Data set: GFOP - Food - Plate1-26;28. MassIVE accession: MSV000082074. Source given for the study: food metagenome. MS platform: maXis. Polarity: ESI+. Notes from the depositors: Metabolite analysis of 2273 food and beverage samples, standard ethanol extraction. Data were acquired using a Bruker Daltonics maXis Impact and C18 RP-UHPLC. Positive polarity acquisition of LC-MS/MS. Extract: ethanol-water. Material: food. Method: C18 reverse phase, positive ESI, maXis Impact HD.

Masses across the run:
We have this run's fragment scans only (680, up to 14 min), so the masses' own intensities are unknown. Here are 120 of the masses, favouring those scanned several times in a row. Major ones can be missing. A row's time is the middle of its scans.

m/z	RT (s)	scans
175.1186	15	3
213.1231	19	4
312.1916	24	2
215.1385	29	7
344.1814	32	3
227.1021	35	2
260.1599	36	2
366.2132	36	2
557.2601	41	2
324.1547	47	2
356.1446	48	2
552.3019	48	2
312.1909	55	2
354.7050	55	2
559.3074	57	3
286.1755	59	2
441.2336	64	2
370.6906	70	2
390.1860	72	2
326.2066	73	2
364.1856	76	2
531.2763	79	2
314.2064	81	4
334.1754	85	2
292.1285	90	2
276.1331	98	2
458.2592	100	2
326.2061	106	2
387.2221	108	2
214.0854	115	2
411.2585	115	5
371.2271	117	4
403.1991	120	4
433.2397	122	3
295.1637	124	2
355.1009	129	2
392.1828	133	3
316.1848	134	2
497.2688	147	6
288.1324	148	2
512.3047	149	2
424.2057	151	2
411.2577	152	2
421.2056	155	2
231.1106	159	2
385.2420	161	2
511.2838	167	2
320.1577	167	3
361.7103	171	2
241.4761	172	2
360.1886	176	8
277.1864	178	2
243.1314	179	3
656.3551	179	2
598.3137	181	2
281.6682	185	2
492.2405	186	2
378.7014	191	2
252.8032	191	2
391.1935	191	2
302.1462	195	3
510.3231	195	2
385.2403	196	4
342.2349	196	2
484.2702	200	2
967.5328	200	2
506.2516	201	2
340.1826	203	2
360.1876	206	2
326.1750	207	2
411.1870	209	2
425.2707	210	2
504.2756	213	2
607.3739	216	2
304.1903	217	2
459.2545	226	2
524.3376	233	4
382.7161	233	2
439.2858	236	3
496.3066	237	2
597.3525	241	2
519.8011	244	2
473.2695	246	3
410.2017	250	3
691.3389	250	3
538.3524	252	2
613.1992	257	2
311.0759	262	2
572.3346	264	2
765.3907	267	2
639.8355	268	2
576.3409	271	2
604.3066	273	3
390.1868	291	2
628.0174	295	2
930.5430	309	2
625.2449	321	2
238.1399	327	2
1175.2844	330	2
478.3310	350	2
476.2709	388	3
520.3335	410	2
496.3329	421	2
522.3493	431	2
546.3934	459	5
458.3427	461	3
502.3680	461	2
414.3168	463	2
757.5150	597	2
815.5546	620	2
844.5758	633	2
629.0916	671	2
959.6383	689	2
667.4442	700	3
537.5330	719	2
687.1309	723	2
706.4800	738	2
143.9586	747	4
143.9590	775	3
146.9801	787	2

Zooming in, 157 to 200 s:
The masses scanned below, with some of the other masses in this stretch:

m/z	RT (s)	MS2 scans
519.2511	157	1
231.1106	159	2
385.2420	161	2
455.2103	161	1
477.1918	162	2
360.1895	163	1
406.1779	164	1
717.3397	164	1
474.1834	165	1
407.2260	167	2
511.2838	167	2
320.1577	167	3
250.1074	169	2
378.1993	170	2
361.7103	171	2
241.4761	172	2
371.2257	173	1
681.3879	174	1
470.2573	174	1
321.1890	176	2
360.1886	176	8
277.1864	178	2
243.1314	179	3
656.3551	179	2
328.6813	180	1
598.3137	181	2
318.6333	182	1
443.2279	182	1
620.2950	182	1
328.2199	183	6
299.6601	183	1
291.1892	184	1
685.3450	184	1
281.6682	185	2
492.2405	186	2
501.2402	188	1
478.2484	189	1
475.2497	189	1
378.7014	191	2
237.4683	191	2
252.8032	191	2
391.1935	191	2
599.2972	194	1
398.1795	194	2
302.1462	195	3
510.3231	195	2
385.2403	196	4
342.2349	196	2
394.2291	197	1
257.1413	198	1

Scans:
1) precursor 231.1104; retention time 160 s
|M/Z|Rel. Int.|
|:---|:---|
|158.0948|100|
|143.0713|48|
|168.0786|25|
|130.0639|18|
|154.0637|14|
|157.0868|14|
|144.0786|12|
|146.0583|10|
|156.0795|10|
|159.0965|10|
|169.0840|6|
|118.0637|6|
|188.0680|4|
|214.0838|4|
Likely Tetrahydroharman-3-carboxylic acid, CC1NC(C(=O)O)Cc2c1[nH]c1ccccc21 (C13H14N2O2, [M+H]+). Likely class: Harmala alkaloids.
Annotated peaks:
  118.0637 C8H8N+
  130.0639 C9H8N+ indolylmethyl (quinolinium)
  143.0713 C10H9N+•
  154.0637 C11H8N+ (loss of C2H7NO2)
  156.0795 C11H10N+ (loss of C2H5NO2)
  158.0948 C11H12N+ (loss of C2H3NO2)
Ranked candidates for C13H14N2O2 [M+H]+:
  73% Tetrahydroharman-3-carboxylic acid, CC1NC(C(=O)O)Cc2c1[nH]c1ccccc21
  4% CC1c2c([nH]c3ccccc23)CNC1C(=O)O
  23% none of these

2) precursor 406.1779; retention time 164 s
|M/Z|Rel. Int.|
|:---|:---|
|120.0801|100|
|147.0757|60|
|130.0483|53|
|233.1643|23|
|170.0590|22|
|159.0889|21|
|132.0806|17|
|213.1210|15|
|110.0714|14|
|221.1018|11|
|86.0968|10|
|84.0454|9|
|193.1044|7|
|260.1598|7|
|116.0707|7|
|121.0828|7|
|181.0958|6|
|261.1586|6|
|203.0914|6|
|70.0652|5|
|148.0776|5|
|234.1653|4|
Small ions: 147.0757 C5H11N2O3+, 132.0806 C9H10N+, 120.0801 C8H10N+, 116.0707 C5H10NO2+, 86.0968 C5H12N+, 70.0652 C4H8N+. No formula scored well. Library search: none.

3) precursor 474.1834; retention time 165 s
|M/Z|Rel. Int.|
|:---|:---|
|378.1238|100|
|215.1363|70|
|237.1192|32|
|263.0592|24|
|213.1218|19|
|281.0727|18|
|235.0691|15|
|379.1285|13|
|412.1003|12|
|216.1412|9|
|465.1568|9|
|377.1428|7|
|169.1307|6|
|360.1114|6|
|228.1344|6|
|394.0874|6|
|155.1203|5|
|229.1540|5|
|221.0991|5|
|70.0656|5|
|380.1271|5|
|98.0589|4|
Ion formula probably C21H29N3NaO8+. Another ion of the same compound would help confirm this.
Annotated peaks:
  70.0656 C4H8N+
  98.0589 C5H8NO+
  169.1307 C7H18N2NaO+
  215.1363 C8H20N2NaO3+
  237.1192 C10H18N2NaO3+
  281.0727 C10H14N2NaO6+
  378.1238 C15H21N3NaO7+ (loss of C6H8O)

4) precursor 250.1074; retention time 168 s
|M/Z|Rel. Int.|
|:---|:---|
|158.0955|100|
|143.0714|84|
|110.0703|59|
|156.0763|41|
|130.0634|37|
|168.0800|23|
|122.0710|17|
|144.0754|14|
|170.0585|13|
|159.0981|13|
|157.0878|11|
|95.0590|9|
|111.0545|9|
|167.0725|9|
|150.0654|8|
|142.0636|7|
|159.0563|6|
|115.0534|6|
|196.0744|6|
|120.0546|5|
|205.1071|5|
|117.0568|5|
Small ions: 158.0955 C11H12N+, 115.0534 C9H7+, 111.0545 C5H7N2O+. Formula candidates: C14H12N5+ 0.15. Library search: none.

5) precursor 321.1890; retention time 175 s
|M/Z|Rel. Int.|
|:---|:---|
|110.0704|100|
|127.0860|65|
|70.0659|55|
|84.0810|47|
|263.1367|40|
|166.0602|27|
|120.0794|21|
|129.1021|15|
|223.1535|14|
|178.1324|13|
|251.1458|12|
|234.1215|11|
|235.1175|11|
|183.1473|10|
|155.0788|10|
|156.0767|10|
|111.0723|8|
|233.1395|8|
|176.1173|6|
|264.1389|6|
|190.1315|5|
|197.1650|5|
Small ions: 84.0810 C5H10N+, 70.0659 C4H8N+. No formula scored well. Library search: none.

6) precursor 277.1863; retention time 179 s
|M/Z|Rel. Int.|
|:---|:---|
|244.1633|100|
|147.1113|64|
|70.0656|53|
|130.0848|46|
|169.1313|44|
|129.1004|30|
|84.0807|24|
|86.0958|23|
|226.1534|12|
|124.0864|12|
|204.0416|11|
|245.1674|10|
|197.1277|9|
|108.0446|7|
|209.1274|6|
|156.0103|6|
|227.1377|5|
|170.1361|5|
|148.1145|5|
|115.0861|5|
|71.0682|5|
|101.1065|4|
Small ions: 147.1113 C6H15N2O2+, 86.0958 C5H12N+, 84.0807 C5H10N+, 70.0656 C4H8N+. Formula candidates: C11H25N4O4+ 0.14. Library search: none.

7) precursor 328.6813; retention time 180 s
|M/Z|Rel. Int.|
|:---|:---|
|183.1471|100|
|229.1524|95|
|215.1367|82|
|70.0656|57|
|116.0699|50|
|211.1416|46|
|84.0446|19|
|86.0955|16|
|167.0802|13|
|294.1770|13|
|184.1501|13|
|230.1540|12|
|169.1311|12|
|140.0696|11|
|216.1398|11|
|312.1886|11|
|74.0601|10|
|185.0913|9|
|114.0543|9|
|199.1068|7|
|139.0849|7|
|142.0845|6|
Small ions: 116.0699 C5H10NO2+, 114.0543 C5H8NO2+, 86.0955 C5H12N+, 84.0446 C4H6NO+, 74.0601 C3H8NO+, 70.0656 C4H8N+. No formula scored well. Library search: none.

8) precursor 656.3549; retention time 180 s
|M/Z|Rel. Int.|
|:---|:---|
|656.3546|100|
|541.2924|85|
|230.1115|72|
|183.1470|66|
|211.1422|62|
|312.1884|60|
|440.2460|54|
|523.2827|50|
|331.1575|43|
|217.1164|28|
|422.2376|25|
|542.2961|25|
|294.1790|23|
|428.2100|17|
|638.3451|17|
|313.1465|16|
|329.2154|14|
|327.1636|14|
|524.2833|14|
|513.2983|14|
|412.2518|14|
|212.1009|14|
Losses from the precursor: H2O to 638.3451. No formula scored well. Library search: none.

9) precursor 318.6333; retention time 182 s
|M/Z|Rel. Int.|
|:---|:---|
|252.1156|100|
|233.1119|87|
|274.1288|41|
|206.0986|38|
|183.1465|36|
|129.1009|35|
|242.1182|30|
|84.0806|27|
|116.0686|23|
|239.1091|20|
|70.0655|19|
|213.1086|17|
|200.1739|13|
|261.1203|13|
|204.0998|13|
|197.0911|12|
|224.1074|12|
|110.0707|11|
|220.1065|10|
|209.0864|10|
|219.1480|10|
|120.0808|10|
Small ions: 84.0806 C5H10N+, 70.0655 C4H8N+. No formula scored well. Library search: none.

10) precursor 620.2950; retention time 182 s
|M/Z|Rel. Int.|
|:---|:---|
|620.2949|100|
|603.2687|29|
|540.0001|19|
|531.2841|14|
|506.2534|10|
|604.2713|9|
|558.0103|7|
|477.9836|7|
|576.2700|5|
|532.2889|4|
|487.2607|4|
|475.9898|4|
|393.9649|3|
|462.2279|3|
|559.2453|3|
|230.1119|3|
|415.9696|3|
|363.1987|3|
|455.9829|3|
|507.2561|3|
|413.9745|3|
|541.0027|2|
Ion formula probably C26H43N7NaO9+. Another ion of the same compound would help confirm this.

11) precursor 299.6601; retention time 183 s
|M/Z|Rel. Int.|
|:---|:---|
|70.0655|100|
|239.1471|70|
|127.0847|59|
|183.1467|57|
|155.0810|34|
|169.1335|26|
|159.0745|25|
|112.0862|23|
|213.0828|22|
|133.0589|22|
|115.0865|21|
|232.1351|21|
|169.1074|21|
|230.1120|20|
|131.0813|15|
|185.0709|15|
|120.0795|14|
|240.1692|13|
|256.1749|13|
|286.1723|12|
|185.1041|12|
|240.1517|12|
Small ions: 70.0655 C4H8N+. No formula scored well. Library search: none.

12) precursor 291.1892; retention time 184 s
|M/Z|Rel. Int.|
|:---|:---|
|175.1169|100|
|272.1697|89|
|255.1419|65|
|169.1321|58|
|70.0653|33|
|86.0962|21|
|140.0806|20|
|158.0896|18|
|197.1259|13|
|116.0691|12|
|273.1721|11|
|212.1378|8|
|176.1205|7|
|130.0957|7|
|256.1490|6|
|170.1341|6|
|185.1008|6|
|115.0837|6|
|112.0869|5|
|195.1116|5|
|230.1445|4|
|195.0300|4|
Small ions: 116.0691 C5H10NO2+, 86.0962 C5H12N+, 70.0653 C4H8N+. No formula scored well. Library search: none.

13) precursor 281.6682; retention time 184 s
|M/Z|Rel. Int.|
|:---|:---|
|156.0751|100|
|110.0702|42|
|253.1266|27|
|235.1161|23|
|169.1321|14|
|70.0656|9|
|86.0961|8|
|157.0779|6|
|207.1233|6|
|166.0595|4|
Small ions: 70.0656 C4H8N+. No formula scored well. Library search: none.

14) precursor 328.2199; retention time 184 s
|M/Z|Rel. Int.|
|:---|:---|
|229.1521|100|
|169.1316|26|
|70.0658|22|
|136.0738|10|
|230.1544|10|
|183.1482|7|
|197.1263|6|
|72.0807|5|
[M+H]+ of C16H29N3O4; a weak lead is Diprotin B, CC(C)CC(NC(=O)C1CCCN1C(=O)C(N)C(C)C)C(=O)O or something close to it. Likely class: Carboxylic acids and derivatives.
Annotated peaks:
  70.0658 C4H8N+
  72.0807 C4H10N+
  183.1482 C10H19N2O+
  197.1263 C10H17N2O2+
  229.1521 C11H21N2O3+ (loss of C5H9NO)
Ranked candidates for C16H29N3O4 [M+H]+:
  30% Diprotin B, CC(C)CC(NC(=O)C1CCCN1C(=O)C(N)C(C)C)C(=O)O
  11% CCC(C)C(NC(=O)C1CCCN1C(=O)C(N)C(C)C)C(=O)O
  59% none of these

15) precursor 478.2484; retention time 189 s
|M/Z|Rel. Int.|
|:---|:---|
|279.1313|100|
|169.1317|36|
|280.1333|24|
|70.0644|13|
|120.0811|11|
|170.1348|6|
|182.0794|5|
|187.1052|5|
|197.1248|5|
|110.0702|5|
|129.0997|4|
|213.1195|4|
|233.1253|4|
Small ions: 120.0811 C8H10N+, 70.0644 C4H8N+. No formula scored well. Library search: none.

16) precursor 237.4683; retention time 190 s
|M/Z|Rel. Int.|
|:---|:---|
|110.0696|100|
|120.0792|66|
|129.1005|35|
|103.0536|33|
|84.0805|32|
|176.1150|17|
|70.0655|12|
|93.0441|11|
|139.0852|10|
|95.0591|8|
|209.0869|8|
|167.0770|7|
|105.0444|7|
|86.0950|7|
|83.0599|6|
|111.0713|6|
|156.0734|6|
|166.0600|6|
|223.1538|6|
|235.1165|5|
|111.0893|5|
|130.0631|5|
No formula scored well. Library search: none.

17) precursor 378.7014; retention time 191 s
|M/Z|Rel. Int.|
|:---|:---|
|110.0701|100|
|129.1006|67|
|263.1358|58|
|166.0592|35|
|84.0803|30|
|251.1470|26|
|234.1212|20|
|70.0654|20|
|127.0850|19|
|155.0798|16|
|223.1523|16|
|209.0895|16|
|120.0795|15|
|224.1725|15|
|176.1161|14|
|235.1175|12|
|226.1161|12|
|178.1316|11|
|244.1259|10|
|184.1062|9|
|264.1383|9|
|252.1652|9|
Small ions: 84.0803 C5H10N+, 70.0654 C4H8N+. No formula scored well. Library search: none.

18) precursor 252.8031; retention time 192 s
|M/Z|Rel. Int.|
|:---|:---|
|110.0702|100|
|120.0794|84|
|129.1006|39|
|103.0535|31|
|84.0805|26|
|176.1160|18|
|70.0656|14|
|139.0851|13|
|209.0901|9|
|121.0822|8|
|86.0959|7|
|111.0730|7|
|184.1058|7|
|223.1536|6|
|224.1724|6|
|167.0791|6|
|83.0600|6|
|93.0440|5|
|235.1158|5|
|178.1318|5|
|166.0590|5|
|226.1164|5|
No formula scored well. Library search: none.

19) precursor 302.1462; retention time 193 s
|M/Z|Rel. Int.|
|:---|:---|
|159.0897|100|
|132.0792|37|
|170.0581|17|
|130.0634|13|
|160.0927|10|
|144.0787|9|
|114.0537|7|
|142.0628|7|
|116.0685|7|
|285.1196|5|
Likely trp-pro, NC(Cc1c[nH]c2ccccc12)C(=O)N1CCCC1C(=O)O or a close isomer (C16H19N3O3, [M+H]+). Likely class: Carboxylic acids and derivatives.
Annotated peaks:
  114.0537 C5H8NO2+
  132.0792 C9H10N+

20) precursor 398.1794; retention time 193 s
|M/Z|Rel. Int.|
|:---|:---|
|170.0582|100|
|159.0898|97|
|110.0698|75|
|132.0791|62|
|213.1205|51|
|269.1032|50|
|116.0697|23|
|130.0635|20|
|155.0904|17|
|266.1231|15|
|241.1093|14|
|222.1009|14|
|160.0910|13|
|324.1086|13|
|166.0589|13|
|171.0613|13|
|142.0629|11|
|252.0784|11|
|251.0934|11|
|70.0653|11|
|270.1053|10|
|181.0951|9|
Small ions: 116.0697 C5H10NO2+, 70.0653 C4H8N+. No formula scored well. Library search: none.

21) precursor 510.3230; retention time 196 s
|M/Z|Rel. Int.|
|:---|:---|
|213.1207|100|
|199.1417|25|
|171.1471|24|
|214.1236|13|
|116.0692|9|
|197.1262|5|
Likely CC(C)C(N)C(=O)NC(C(=O)NC(C(=O)N1CCCC1C(=O)N1CCCC1C(=O)O)C(C)C)C(C)C or a close isomer (C25H43N5O6, [M+H]+).
Annotated peaks:
  213.1207 C8H15N5O2+•

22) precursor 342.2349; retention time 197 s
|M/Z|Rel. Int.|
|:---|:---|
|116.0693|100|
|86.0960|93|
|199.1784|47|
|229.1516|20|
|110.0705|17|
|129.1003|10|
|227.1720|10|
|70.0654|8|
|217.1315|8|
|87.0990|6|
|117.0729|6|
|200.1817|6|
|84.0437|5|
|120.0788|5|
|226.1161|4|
[M+H]+ of C17H31N3O4; a weak lead is Ile-Ile-Pro, CCC(C)C(N)C(=O)NC(C(=O)N1CCCC1C(=O)O)C(C)CC or something close to it.
Annotated peaks:
  70.0654 C4H8N+
  84.0437 C4H6NO+
  86.0960 C5H12N+
  110.0705 C5H8N3+
  116.0693 C5H10NO2+
  199.1784 C11H23N2O+
Ranked candidates for C17H31N3O4 [M+H]+:
  6% Ile-Ile-Pro, CCC(C)C(N)C(=O)NC(C(=O)N1CCCC1C(=O)O)C(C)CC
  4% Ile-Leu-Pro, CCC(C)C(N)C(=O)NC(CC(C)C)C(=O)N1CCCC1C(=O)O
  90% none of these

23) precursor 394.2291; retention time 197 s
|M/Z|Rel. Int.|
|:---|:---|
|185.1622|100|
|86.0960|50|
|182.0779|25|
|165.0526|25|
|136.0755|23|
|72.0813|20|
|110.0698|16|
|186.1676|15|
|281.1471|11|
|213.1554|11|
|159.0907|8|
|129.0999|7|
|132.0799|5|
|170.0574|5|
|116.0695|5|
Ion formula probably C20H32N3O5+. This scan alone may not settle the call.
Annotated peaks:
  72.0813 C4H10N+
  86.0960 C5H12N+
  110.0698 C5H8N3+
  116.0695 C5H10NO2+
  132.0799 C9H10N+
  136.0755 C8H10NO+
  159.0907 C10H11N2+
  165.0526 C7H7N3O2+•
  182.0779 C4H12N3O5+
  281.1471 C14H21N2O4+
Ranked candidates for C20H31N3O5 [M+H]+:
  4% Leu-Val-Tyr, CC(C)CC(N)C(=O)NC(C(=O)NC(Cc1ccc(O)cc1)C(=O)O)C(C)C
  4% Val-Ile-Tyr, CCC(C)C(NC(=O)C(N)C(C)C)C(=O)NC(Cc1ccc(O)cc1)C(=O)O
  3% Ile-Val-Tyr, CCC(C)C(N)C(=O)NC(C(=O)NC(Cc1ccc(O)cc1)C(=O)O)C(C)C
  89% none of these

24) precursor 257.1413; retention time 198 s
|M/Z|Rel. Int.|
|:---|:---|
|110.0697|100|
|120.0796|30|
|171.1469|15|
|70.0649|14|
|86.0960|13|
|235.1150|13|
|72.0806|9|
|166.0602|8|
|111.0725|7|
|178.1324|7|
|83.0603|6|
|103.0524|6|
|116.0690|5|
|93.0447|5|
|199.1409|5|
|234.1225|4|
Small ions: 86.0960 C5H12N+, 83.0603 C4H7N2+, 72.0806 C4H10N+, 70.0649 C4H8N+. No formula scored well. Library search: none.

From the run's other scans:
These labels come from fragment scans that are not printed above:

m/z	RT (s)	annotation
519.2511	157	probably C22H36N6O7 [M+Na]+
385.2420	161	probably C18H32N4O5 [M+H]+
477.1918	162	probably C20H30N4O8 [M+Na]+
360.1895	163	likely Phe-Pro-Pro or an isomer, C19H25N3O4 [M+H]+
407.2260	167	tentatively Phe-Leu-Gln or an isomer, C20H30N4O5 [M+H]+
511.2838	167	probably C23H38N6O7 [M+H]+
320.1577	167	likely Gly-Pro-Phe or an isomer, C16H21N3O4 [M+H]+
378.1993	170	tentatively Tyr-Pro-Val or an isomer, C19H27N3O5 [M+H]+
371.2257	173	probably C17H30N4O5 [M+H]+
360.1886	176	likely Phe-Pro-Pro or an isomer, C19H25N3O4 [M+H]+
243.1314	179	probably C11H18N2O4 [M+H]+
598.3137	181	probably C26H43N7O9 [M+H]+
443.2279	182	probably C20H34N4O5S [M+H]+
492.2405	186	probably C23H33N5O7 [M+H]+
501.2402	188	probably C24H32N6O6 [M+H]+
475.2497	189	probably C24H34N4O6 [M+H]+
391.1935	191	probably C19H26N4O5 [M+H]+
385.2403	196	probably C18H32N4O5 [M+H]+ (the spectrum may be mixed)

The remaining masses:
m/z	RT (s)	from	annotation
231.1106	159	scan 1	likely Tetrahydroharman-3-carboxylic acid, C13H14N2O2 [M+H]+
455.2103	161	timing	probably [M+H]+ of the molecule that gives 477.1918 (C20H30N4O8)
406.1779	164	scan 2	not assigned
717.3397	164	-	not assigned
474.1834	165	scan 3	tentatively C21H29N3NaO8+
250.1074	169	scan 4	not assigned
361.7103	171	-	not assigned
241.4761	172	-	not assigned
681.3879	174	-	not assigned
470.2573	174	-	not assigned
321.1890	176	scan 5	not assigned
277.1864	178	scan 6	not assigned
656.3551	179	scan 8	not assigned
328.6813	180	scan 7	not assigned
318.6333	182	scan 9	not assigned
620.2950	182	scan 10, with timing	probably [M+Na]+ of the molecule that gives 598.3137 (C26H43N7O9)
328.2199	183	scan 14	tentatively Diprotin B or an isomer, C16H29N3O4 [M+H]+
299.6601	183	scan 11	not assigned
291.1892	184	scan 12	not assigned
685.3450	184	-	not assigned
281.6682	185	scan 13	not assigned
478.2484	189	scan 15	not assigned
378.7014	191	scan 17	not assigned
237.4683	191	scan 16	not assigned
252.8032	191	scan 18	not assigned
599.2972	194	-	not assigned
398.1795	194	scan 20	not assigned
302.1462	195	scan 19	likely trp-pro or an isomer, C16H19N3O3 [M+H]+
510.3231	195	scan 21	likely CC(C)C(N)C(=O)NC(C(=O)NC(C(=O)N1CCCC1C(=O)N1CCCC1C(=O)O)C(C)C)C(C)C or an isomer, C25H43N5O6 [M+H]+
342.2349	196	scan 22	tentatively Ile-Ile-Pro or an isomer, C17H31N3O4 [M+H]+
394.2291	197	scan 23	tentatively C20H32N3O5+
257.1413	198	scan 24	not assigned

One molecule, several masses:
- At 162 s, 2 masses probably come from one molecule, C20H30N4O8: 477.1918 [M+Na]+ and 455.2103 [M+H]+.
- At 181 s, 2 masses probably come from one molecule, C26H43N7O9: 598.3137 [M+H]+ and 620.2950 [M+Na]+.